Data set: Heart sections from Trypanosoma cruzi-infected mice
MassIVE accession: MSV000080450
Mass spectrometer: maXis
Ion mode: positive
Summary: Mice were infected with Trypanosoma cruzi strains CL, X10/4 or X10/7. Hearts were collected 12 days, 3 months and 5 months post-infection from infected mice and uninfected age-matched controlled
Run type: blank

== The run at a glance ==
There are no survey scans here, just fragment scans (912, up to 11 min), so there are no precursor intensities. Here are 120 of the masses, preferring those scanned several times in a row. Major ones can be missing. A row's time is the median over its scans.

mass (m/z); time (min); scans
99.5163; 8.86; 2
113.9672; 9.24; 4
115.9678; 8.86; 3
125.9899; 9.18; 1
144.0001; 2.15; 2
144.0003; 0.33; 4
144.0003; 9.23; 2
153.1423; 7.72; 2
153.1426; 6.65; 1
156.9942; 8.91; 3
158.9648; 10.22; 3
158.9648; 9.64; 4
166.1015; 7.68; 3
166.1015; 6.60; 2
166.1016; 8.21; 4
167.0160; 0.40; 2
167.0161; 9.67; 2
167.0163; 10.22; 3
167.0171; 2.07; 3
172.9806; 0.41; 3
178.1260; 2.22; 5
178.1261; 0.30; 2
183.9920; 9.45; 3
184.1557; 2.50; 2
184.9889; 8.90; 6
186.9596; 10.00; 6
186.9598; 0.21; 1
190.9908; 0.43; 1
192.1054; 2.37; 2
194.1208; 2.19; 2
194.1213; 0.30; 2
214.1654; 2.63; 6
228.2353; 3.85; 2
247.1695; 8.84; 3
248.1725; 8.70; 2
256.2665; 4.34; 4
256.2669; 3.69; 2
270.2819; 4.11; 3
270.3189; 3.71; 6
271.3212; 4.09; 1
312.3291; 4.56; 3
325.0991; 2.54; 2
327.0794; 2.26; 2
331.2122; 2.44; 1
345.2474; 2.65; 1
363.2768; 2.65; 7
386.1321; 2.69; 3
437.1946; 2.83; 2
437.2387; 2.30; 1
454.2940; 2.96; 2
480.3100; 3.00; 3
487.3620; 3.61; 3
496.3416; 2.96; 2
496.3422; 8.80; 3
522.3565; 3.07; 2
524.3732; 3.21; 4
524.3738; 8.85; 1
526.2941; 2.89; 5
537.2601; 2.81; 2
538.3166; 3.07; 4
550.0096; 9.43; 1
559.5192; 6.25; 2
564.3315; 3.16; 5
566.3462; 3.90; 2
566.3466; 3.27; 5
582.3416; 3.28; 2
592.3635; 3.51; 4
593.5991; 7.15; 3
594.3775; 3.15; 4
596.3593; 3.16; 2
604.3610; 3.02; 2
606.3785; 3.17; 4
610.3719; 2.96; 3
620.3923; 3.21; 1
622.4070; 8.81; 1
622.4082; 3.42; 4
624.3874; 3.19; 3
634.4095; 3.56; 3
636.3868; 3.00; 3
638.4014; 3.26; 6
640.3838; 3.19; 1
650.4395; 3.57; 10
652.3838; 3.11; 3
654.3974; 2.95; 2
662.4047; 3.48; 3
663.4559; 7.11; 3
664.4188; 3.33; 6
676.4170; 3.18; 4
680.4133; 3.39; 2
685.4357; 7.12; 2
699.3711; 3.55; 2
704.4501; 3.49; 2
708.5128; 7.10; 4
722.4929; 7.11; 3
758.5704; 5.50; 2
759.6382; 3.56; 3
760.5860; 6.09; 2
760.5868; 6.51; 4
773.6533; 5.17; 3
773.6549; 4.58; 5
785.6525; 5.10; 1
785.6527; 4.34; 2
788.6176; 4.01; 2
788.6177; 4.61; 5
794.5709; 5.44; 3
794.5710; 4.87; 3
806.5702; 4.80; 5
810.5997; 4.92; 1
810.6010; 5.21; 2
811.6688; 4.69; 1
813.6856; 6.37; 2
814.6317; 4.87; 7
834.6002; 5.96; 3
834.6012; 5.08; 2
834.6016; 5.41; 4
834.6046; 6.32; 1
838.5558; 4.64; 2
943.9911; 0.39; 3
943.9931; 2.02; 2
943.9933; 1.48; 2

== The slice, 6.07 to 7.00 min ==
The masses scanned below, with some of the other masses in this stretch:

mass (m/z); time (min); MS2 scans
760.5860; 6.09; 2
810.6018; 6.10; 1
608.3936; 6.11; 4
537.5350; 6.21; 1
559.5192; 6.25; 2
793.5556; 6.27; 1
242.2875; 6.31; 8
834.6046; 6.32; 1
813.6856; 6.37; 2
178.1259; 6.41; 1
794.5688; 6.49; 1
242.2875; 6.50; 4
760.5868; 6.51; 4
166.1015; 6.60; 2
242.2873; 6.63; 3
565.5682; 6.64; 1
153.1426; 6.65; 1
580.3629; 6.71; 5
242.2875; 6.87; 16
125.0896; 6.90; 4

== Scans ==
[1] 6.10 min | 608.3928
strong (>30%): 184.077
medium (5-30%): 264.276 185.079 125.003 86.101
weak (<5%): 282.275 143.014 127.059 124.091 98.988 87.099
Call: A weak lead: PC 22:1;O, C30H58NO9P, [M+H]+. Estimated probability 0.62.

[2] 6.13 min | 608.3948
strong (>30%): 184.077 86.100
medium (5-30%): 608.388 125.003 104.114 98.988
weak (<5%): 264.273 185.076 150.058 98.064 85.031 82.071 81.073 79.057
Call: A weak lead: PC 22:1;O, C30H58NO9P, [M+H]+. Estimated probability 0.62.

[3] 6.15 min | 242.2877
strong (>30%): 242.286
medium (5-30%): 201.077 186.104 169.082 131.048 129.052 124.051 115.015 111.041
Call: Tentative composition C16H36N+. This scan alone may not settle the call.

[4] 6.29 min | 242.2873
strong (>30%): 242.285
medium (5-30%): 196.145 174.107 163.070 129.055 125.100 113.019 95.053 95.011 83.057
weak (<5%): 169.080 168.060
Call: Tentative composition C16H36N+. This scan alone may not settle the call.

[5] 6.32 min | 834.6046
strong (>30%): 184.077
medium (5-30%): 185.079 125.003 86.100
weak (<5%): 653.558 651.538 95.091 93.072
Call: [M+H]+ of PC 40:6, C48H84NO8P. This scan alone may not settle the call. Estimated probability 0.91.

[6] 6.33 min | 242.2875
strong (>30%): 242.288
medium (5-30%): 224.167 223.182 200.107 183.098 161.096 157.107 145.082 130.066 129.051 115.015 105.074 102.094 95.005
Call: Tentative composition C16H36N+. This scan alone may not settle the call.

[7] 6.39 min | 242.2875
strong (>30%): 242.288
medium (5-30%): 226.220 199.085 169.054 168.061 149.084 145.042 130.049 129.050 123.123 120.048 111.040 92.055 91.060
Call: Tentative composition C16H36N+. This scan alone may not settle the call.

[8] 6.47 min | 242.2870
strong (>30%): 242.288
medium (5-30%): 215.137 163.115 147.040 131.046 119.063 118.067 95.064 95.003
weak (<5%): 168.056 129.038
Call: Tentative composition C16H36N+. This scan alone may not settle the call.

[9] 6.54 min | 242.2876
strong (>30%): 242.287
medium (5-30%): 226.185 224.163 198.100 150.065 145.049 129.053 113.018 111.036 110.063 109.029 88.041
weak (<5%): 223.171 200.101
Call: Tentative composition C16H36N+. This scan alone may not settle the call.

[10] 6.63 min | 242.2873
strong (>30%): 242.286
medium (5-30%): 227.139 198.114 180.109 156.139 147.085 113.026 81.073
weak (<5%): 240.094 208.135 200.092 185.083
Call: Tentative composition C16H36N+. This scan alone may not settle the call.

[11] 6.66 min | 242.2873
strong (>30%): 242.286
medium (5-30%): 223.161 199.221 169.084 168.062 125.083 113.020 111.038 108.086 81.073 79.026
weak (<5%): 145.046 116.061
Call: Tentative composition C16H36N+. This scan alone may not settle the call.

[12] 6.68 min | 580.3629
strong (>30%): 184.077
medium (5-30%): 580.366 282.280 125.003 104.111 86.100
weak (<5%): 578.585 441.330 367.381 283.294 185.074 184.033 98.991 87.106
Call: C28H55NO9P+; most likely C28H54NO9P as [M+H]+. No structure assigned. Estimated probability 0.82. Likely class: Glycerophospholipids.

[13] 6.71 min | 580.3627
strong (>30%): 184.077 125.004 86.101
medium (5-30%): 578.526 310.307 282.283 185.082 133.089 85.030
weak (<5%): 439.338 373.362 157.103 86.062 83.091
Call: C28H55NO9P+; most likely C28H54NO9P as [M+H]+. No structure assigned. Estimated probability 0.83. Likely class: Glycerophospholipids.

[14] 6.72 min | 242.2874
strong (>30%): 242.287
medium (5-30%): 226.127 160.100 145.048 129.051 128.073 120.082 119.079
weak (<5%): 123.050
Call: Tentative composition C16H36N+. This scan alone may not settle the call.

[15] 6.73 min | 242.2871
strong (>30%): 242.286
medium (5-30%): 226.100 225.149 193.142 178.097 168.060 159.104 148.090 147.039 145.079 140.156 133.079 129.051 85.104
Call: Tentative composition C16H36N+. This scan alone may not settle the call.

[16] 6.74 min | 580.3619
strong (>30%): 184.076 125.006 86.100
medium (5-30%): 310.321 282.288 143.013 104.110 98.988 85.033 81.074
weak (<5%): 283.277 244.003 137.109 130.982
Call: Likely the lipid PC 20:1;O (C28H54NO9P, [M+H]+). This scan alone may not settle the call. Estimated probability 0.75.

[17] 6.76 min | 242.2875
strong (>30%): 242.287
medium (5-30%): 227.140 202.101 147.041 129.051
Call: Tentative composition C16H36N+. This scan alone may not settle the call.

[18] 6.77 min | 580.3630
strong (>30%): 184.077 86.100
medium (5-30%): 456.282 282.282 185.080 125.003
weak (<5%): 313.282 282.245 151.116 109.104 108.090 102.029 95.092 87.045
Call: C28H55NO9P+; most likely C28H54NO9P as [M+H]+. No structure assigned. Estimated probability 0.81. Likely class: Glycerophospholipids. This scan alone may not settle the call.

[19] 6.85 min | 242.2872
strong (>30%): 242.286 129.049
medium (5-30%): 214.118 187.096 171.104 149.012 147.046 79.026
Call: Tentative composition C16H36N+. This scan alone may not settle the call.

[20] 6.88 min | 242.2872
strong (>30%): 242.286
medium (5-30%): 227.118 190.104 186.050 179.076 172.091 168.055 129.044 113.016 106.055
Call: Tentative composition C16H36N+. This scan alone may not settle the call.

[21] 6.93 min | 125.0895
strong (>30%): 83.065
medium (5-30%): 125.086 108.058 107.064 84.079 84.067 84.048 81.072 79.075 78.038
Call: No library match. No formula scored well.

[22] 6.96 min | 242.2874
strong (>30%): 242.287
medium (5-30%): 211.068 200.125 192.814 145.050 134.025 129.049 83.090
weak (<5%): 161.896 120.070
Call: Tentative composition C16H36N+. This scan alone may not settle the call.

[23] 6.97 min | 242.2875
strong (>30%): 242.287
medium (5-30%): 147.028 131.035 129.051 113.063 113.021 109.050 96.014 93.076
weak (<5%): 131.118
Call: Tentative composition C16H36N+. This scan alone may not settle the call.

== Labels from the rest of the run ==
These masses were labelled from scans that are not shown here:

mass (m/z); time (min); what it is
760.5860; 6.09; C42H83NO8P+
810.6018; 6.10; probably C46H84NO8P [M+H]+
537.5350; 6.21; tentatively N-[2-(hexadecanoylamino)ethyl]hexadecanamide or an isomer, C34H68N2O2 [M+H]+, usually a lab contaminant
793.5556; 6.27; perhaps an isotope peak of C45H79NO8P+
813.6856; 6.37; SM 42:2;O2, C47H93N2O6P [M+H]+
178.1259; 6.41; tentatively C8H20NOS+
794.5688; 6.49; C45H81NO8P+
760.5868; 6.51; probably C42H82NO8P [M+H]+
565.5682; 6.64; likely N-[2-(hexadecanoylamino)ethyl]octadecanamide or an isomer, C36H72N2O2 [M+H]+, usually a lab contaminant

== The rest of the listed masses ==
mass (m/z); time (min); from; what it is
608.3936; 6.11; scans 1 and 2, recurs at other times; tentatively PC 22:1;O, C30H58NO9P [M+H]+ (perhaps background, or a peak's tail)
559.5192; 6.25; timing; probably [M+Na]+ of the molecule that gives 537.5350 (tentatively N-[2-(hexadecanoylamino)ethyl]hexadecanamide or an isomer), usually a lab contaminant
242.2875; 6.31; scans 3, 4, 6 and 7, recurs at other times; tentatively C16H36N+ (perhaps background, or a peak's tail)
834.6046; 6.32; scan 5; likely PC 40:6, C48H84NO8P [M+H]+
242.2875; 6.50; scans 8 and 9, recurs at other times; tentatively C16H36N+ (perhaps background, or a peak's tail)
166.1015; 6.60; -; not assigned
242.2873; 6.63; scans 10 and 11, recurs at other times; tentatively C16H36N+ (perhaps background, or a peak's tail)
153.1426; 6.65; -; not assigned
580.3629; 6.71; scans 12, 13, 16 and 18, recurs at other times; likely PC 20:1;O, C28H54NO9P [M+H]+ (perhaps background, or a peak's tail)
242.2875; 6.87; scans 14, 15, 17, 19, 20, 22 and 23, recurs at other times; tentatively C16H36N+ (perhaps background, or a peak's tail)
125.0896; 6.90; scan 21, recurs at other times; not assigned (perhaps background, or a peak's tail)

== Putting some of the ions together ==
- At 6.21 min, 2 masses probably come from one molecule, tentatively N-[2-(hexadecanoylamino)ethyl]hexadecanamide or an isomer (C34H68N2O2), usually a lab contaminant: 537.5350 [M+H]+ and 559.5192 [M+Na]+.